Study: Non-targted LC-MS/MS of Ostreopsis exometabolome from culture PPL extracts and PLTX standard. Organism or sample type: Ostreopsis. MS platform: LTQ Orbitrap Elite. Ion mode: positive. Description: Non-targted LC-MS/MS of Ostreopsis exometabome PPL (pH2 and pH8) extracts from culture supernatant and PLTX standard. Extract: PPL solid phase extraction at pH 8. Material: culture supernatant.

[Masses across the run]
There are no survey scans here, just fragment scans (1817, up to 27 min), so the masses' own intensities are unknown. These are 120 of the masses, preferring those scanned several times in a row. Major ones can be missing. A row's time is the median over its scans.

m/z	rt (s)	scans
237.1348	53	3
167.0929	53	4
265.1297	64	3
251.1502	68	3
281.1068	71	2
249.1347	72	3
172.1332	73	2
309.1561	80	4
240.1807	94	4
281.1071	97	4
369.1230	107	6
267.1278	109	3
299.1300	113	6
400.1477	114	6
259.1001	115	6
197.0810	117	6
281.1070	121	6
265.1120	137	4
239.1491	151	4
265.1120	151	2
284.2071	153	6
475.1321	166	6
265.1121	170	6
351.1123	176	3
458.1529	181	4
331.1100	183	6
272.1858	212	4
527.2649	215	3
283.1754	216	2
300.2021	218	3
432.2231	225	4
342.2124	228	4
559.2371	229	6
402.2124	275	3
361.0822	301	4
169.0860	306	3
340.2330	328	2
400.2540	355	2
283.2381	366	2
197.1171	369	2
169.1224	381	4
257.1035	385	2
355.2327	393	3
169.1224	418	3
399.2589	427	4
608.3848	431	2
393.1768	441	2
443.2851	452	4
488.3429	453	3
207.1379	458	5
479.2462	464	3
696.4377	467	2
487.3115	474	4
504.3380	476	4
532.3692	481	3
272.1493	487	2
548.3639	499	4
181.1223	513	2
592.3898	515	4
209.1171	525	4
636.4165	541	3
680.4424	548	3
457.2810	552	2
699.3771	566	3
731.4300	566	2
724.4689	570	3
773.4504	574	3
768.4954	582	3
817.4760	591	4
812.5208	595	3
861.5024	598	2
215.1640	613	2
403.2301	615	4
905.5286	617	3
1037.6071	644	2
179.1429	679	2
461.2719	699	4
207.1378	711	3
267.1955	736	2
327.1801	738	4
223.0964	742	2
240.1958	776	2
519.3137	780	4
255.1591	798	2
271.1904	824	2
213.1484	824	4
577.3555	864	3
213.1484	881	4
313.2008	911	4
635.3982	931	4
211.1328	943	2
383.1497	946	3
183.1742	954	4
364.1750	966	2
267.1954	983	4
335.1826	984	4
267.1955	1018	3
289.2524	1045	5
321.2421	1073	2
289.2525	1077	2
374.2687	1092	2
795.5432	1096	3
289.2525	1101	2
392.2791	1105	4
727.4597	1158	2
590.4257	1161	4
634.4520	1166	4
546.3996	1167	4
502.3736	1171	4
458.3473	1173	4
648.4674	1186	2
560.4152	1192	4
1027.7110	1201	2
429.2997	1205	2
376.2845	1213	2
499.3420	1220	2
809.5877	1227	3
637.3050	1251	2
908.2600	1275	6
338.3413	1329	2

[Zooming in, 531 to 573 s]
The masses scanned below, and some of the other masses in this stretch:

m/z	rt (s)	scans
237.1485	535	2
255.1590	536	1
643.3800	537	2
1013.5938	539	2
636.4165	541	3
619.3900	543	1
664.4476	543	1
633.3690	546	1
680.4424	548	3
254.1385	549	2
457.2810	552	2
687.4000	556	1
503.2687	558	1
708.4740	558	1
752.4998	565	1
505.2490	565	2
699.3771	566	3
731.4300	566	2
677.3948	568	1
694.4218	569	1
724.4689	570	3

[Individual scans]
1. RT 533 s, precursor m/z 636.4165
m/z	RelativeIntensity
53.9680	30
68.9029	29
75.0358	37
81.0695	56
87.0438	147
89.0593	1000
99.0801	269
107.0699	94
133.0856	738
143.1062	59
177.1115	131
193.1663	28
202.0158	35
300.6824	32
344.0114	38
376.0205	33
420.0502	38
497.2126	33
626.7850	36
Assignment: C28H62NO14+; most likely C28H58O14 as [M+NH4]+. No structure assigned.
Fragment ions:
- 177.1115: C8H17O4+
- 143.1062: C8H15O2+
- 133.0856: C6H13O3+
- 107.0699: C4H11O3+
- 99.0801: C6H11O+
- 89.0593: C4H9O2+
- 87.0438: C4H7O2+
- 81.0695: C6H9+

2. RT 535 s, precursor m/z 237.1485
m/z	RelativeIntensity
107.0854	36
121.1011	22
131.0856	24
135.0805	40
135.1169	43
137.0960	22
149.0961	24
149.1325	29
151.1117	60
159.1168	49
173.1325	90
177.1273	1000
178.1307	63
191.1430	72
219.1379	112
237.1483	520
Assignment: Composition C14H21O3+; not identified further.
Fragment ions:
- 237.1483: precursor
- 219.1379: C14H19O2+ loss of H2O
- 191.1430: C13H19O+ loss of CH2O2
- 177.1273: C12H17O+ loss of C2H4O2
- 173.1325: C13H17+ loss of CH2O2 + H2O
- 159.1168: C12H15+ loss of C2H6O3
- 151.1117: C10H15O+ loss of C4H6O2
- 135.1169: C10H15+ loss of C4H6O3
- 135.0805: C9H11O+ loss of C5H10O2

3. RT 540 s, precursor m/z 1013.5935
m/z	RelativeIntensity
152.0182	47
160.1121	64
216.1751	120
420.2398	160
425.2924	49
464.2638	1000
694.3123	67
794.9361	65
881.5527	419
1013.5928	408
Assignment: Precursor loses C5H8O4 to 881.5527. By mass alone: 160.1121 C11H14N+. No formula scored well. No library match.

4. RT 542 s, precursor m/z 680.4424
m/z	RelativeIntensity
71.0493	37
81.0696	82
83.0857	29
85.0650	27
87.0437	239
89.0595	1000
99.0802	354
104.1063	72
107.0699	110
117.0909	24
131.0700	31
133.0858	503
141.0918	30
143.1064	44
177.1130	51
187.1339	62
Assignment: Tentatively OCCOCCOCCOCCOCCOCCOCCCCOCCOCCOCCOCCOCCOCCOCCO or a related isomer (C30H62O15, [M+NH4]+). Likely class: Organooxygen compounds.
Fragment ions:
- 143.1064: C8H15O2+
- 133.0858: C6H13O3+
- 107.0699: C4H11O3+
- 99.0802: C6H11O+
- 89.0595: C4H9O2+
- 87.0437: C4H7O2+
- 81.0696: C6H9+

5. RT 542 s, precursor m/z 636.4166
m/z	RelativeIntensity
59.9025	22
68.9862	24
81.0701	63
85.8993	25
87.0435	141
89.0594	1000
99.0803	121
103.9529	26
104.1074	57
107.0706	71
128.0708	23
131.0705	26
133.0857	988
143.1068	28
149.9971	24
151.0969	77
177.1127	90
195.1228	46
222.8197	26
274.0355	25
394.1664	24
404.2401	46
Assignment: C28H62NO14+; most likely C28H58O14 as [M+NH4]+. No structure assigned.
Fragment ions:
- 195.1228: C8H19O5+
- 177.1127: C8H17O4+
- 151.0969: C6H15O4+
- 133.0857: C6H13O3+
- 107.0706: C4H11O3+
- 99.0803: C6H11O+
- 89.0594: C4H9O2+
- 87.0435: C4H7O2+
- 81.0701: C6H9+

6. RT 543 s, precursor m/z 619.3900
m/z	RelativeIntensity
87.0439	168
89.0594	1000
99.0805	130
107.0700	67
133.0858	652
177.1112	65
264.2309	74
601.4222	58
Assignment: Comes out with scan 1, and the two masses fit one molecule, C28H58O14, as [M+NH4]+ there and [M+H]+ here. That would make the ion C28H59O14+.
Fragment ions:
- 177.1112: C8H17O4+
- 133.0858: C6H13O3+
- 107.0700: C4H11O3+
- 99.0805: C6H11O+
- 89.0594: C4H9O2+
- 87.0439: C4H7O2+

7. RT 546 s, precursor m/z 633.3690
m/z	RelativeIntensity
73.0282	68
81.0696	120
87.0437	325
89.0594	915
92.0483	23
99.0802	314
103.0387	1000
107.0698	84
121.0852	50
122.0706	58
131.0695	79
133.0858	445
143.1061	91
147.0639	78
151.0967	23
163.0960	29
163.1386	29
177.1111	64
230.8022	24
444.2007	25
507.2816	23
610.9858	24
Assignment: Ion formula probably C28H57O15+.
Fragment ions:
- 177.1111: C8H17O4+
- 143.1061: C8H15O2+
- 133.0858: C6H13O3+
- 131.0695: C6H11O3+
- 121.0852: C5H13O3+
- 107.0698: C4H11O3+
- 103.0387: C4H7O3+
- 99.0802: C6H11O+
- 89.0594: C4H9O2+
- 87.0437: C4H7O2+
- 81.0696: C6H9+
- 73.0282: C3H5O2+

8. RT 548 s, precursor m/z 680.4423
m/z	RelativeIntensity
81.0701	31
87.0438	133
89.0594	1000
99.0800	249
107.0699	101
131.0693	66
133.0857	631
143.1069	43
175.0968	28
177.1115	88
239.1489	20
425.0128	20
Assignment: Tentatively OCCOCCOCCOCCOCCOCCOCCCCOCCOCCOCCOCCOCCOCCOCCO or a related isomer (C30H62O15, [M+NH4]+). Likely class: Organooxygen compounds.
Fragment ions:
- 177.1115: C8H17O4+
- 143.1069: C8H15O2+
- 133.0857: C6H13O3+
- 131.0693: C6H11O3+
- 107.0699: C4H11O3+
- 99.0800: C6H11O+
- 89.0594: C4H9O2+
- 87.0438: C4H7O2+

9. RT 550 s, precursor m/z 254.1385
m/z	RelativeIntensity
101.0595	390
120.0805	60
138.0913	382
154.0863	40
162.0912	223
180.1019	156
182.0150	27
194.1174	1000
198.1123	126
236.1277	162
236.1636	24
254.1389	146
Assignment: C13H20NO4+; most likely C13H19NO4 as [M+H]+. No structure assigned.
Fragment ions:
- 254.1389: precursor
- 236.1277: C13H18NO3+ loss of H2O
- 198.1123: C10H16NO3+ loss of C3H4O
- 194.1174: C11H16NO2+ loss of C2H4O2
- 180.1019: C10H14NO2+ loss of C3H6O2
- 162.0912: C10H12NO+ loss of C3H8O3
- 138.0913: C8H12NO+ loss of C5H8O3
- 120.0805: C8H10N+ loss of C5H10O4
- 101.0595: C5H9O2+ loss of C8H11NO2

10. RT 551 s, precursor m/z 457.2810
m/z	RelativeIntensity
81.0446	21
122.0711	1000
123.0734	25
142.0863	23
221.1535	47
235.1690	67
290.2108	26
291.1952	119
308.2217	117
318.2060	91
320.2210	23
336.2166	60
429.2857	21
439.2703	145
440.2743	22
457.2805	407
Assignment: Ion formula probably C25H37N4O4+.
Fragment ions:
- 457.2805: precursor
- 439.2703: C25H35N4O3+ loss of H2O
- 336.2166: C19H30NO4+ loss of C6H7N3
- 318.2060: C19H28NO3+ loss of C6H9N3O
- 308.2217: C18H30NO3+ loss of C7H7N3O
- 291.1952: C18H27O3+ loss of C7H10N4O
- 235.1690: C15H23O2+
- 221.1535: C14H21O2+
- 122.0711: C6H8N3+

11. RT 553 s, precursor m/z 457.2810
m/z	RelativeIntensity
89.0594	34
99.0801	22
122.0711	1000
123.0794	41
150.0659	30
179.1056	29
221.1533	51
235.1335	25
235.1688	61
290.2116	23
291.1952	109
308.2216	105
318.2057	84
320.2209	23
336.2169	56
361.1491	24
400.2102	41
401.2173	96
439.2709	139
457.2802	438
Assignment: Ion formula probably C25H37N4O4+.
Fragment ions:
- 457.2802: precursor
- 439.2709: C25H35N4O3+ loss of H2O
- 401.2173: C21H29N4O4+ loss of C4H8
- 336.2169: C19H30NO4+ loss of C6H7N3
- 318.2057: C19H28NO3+ loss of C6H9N3O
- 308.2216: C18H30NO3+ loss of C7H7N3O
- 291.1952: C18H27O3+ loss of C7H10N4O
- 235.1688: C15H23O2+
- 221.1533: C14H21O2+
- 123.0794: C8H11O+
- 122.0711: C6H8N3+

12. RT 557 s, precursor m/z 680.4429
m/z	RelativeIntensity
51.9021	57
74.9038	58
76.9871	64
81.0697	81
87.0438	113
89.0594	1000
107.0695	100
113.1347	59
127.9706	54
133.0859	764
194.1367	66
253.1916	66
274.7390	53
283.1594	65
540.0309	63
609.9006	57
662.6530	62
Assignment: Tentatively OCCOCCOCCOCCOCCOCCOCCCCOCCOCCOCCOCCOCCOCCOCCO or a related isomer (C30H62O15, [M+NH4]+). Likely class: Organooxygen compounds.
Fragment ions:
- 133.0859: C6H13O3+
- 107.0695: C4H11O3+
- 89.0594: C4H9O2+
- 87.0438: C4H7O2+
- 81.0697: C6H9+

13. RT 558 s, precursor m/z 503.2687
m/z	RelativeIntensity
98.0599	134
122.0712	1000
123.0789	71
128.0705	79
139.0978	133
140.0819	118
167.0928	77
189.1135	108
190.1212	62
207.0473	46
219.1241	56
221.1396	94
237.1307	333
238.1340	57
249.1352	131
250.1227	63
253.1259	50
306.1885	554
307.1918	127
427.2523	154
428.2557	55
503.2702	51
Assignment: By mass alone: 167.0928 C7H11N4O+, 140.0819 C6H10N3O+, 139.0978 C6H11N4+, 128.0705 C6H10NO2+, 122.0712 C6H8N3+, 98.0599 C5H8NO+. Ranked ion formulas (unconfirmed): C26H39N4O4S+ 0.21. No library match.

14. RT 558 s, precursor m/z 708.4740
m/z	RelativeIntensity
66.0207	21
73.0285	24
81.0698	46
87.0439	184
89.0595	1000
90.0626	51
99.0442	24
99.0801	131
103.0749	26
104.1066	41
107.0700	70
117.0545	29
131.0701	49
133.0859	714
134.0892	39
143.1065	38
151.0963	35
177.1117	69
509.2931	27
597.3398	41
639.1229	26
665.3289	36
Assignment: C32H70NO15+; most likely C32H66O15 as [M+NH4]+. No structure assigned. Likely class: Organooxygen compounds.
Fragment ions:
- 177.1117: C8H17O4+
- 133.0859: C6H13O3+
- 131.0701: C6H11O3+
- 107.0700: C4H11O3+
- 99.0801: C6H11O+
- 89.0595: C4H9O2+
- 87.0439: C4H7O2+
- 81.0698: C6H9+
Candidates for C32H66O15 [M+NH4]+, with the chance of each:
- 33% CCCCOCCOCCOCCOCCOCCOCCOCCOCCOCCOCCOCCOCCOCCOCCO
- 67% something else

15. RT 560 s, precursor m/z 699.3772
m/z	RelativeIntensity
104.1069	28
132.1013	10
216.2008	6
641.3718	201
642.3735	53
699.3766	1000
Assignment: Ranked ion formulas (unconfirmed): C43H50F3N2O3+ 0.88. Top candidate: [M+H]+ of C43H49F3N2O3. If C43H50F3N2O3+: fragments: 641.3718 C41H48F3N2O+, 132.1013 C6H14NO2+, 104.1069 C5H14NO+. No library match.

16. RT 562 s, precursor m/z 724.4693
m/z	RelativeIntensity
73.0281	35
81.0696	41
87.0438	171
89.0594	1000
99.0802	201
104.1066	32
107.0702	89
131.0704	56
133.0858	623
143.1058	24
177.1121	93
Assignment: Ion formula probably C32H70NO16+.
Fragment ions:
- 177.1121: C8H17O4+
- 133.0858: C6H13O3+
- 131.0704: C6H11O3+
- 107.0702: C4H11O3+
- 99.0802: C6H11O+
- 89.0594: C4H9O2+
- 87.0438: C4H7O2+
- 81.0696: C6H9+
Candidates for C32H66O16 [M+NH4]+, with the chance of each:
- 11% OCCOCCOCCOCCOCCOCCOCCOCCCCOCCOCCOCCOCCOCCOCCOCCO (in silico)
- 4% CCOCCOCCOCCOCCOCCOCCOCCOCCOCCOCCOCCOCCOCCOCCOCCO
- 85% something else

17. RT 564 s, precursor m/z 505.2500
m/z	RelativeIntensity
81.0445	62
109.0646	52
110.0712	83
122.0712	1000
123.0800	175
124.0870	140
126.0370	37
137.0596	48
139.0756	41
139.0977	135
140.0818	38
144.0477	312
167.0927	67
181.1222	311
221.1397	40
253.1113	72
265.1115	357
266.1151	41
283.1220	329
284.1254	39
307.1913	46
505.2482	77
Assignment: By mass alone: 167.0927 C7H11N4O+, 139.0977 C6H11N4+, 124.0870 C6H10N3+, 123.0800 C8H11O+, 122.0712 C6H8N3+, 110.0712 C5H8N3+, 109.0646 C7H9O+, 81.0445 C4H5N2+. No formula scored well. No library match.

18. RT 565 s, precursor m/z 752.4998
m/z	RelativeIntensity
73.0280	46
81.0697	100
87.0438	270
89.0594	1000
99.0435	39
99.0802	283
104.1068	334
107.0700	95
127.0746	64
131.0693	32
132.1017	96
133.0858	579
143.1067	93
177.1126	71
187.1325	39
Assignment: Ion formula probably C34H74NO16+.
Fragment ions:
- 177.1126: C8H17O4+
- 143.1067: C8H15O2+
- 133.0858: C6H13O3+
- 127.0746: C7H11O2+
- 107.0700: C4H11O3+
- 99.0802: C6H11O+
- 89.0594: C4H9O2+
- 87.0438: C4H7O2+
- 81.0697: C6H9+
- 73.0280: C3H5O2+

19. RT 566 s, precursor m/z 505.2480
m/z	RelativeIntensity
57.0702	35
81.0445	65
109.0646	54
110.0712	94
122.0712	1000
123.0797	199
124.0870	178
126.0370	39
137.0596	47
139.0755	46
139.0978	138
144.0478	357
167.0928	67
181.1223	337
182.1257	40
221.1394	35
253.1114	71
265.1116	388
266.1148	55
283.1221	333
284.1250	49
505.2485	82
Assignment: By mass alone: 167.0928 C7H11N4O+, 139.0978 C6H11N4+, 124.0870 C6H10N3+, 122.0712 C6H8N3+, 110.0712 C5H8N3+, 109.0646 C7H9O+, 81.0445 C4H5N2+. Ranked ion formulas (unconfirmed): C25H37N4O5S+ 0.28. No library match.

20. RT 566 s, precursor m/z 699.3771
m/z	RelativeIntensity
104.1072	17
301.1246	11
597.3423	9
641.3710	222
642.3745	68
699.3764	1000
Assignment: C30H60NaO16+; most likely C30H60O16 as [M+Na]+. No structure assigned. Another ion of the same compound would help confirm this.
Fragment ions:
- 699.3764: precursor
- 641.3710: C28H58NaO14+ loss of C2H2O2
- 301.1246: C12H22NaO7+

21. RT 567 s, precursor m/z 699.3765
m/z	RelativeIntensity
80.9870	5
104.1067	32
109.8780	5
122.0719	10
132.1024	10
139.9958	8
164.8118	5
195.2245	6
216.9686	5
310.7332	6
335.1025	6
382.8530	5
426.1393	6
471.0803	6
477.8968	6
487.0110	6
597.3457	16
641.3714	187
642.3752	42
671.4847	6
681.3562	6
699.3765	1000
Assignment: C30H60NaO16+; most likely C30H60O16 as [M+Na]+. No structure assigned. Another ion of the same compound would help confirm this.

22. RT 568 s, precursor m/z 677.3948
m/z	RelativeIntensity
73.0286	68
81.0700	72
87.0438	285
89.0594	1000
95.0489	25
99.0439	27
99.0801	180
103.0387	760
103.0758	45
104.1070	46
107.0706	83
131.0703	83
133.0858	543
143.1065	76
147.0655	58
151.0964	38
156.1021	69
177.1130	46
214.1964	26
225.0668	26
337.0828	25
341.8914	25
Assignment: Elutes with scan 20, and the two masses fit one molecule, C30H60O16, as [M+Na]+ there and [M+H]+ here. The ion is then C30H61O16+.
Fragment ions:
- 147.0655: C6H11O4+
- 143.1065: C8H15O2+
- 133.0858: C6H13O3+
- 131.0703: C6H11O3+
- 107.0706: C4H11O3+
- 103.0758: C5H11O2+
- 103.0387: C4H7O3+
- 99.0801: C6H11O+
- 89.0594: C4H9O2+
- 87.0438: C4H7O2+
- 81.0700: C6H9+
- 73.0286: C3H5O2+

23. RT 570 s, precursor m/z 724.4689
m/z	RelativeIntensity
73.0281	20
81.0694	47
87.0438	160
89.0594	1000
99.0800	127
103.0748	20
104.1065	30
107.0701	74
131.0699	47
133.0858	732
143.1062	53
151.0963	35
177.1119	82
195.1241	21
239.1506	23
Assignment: Ion formula probably C32H70NO16+.
Fragment ions:
- 177.1119: C8H17O4+
- 143.1062: C8H15O2+
- 133.0858: C6H13O3+
- 131.0699: C6H11O3+
- 107.0701: C4H11O3+
- 99.0800: C6H11O+
- 89.0594: C4H9O2+
- 87.0438: C4H7O2+
- 81.0694: C6H9+
Candidates for C32H66O16 [M+NH4]+, with the chance of each:
- 11% OCCOCCOCCOCCOCCOCCOCCOCCCCOCCOCCOCCOCCOCCOCCOCCO (in silico)
- 4% CCOCCOCCOCCOCCOCCOCCOCCOCCOCCOCCOCCOCCOCCOCCOCCO
- 85% something else

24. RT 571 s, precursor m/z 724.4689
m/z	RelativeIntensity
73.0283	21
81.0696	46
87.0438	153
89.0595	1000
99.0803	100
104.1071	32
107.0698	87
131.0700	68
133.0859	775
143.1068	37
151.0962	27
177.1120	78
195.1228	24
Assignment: Ion formula probably C32H70NO16+.
Fragment ions:
- 177.1120: C8H17O4+
- 133.0859: C6H13O3+
- 131.0700: C6H11O3+
- 107.0698: C4H11O3+
- 99.0803: C6H11O+
- 89.0595: C4H9O2+
- 87.0438: C4H7O2+
- 81.0696: C6H9+
Candidates for C32H66O16 [M+NH4]+, with the chance of each:
- 11% OCCOCCOCCOCCOCCOCCOCCOCCCCOCCOCCOCCOCCOCCOCCOCCO (in silico)
- 4% CCOCCOCCOCCOCCOCCOCCOCCOCCOCCOCCOCCOCCOCCOCCOCCO
- 85% something else

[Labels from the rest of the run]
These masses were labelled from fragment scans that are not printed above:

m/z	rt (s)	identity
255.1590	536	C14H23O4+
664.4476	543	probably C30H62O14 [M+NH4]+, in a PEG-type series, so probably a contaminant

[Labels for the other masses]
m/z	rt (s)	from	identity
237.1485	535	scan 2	C14H21O3+
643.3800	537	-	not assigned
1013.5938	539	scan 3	not assigned
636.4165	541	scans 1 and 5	probably C28H58O14 [M+NH4]+, in a PEG-type series, so probably a contaminant
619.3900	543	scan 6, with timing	probably [M+H]+ of the molecule that gives 636.4165 (C28H58O14), in a PEG-type series, so probably a contaminant
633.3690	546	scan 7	tentatively C28H57O15+
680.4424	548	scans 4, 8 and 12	tentatively OCCOCCOCCOCCOCCOCCOCCCCOCCOCCOCCOCCOCCOCCOCCO or an isomer, C30H62O15 [M+NH4]+, usually a lab contaminant
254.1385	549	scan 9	probably C13H19NO4 [M+H]+
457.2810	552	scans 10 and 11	tentatively C25H37N4O4+
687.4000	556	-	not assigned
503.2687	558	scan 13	not assigned
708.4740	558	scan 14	probably C32H66O15 [M+NH4]+, in a PEG-type series, so probably a contaminant
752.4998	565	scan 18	tentatively C34H74NO16+, in a PEG-type series, so probably a contaminant
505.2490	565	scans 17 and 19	not assigned
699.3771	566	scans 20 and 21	probably C30H60O16 [M+Na]+
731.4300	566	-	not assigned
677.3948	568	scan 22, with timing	probably [M+H]+ of the molecule that gives 699.3771 (C30H60O16)
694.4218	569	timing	probably [M+NH4]+ of the molecule that gives 699.3771 (C30H60O16)
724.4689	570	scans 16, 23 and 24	tentatively C32H70NO16+, in a PEG-type series, so probably a contaminant

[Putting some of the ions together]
- At 541 s, 2 masses probably come from one molecule, C28H58O14, in a PEG-type series, so probably a contaminant: 636.4165 [M+NH4]+ and 619.3900 [M+H]+.
- At 566 s, 3 masses probably come from one molecule, C30H60O16: 699.3771 [M+Na]+, 677.3948 [M+H]+ and 694.4218 [M+NH4]+.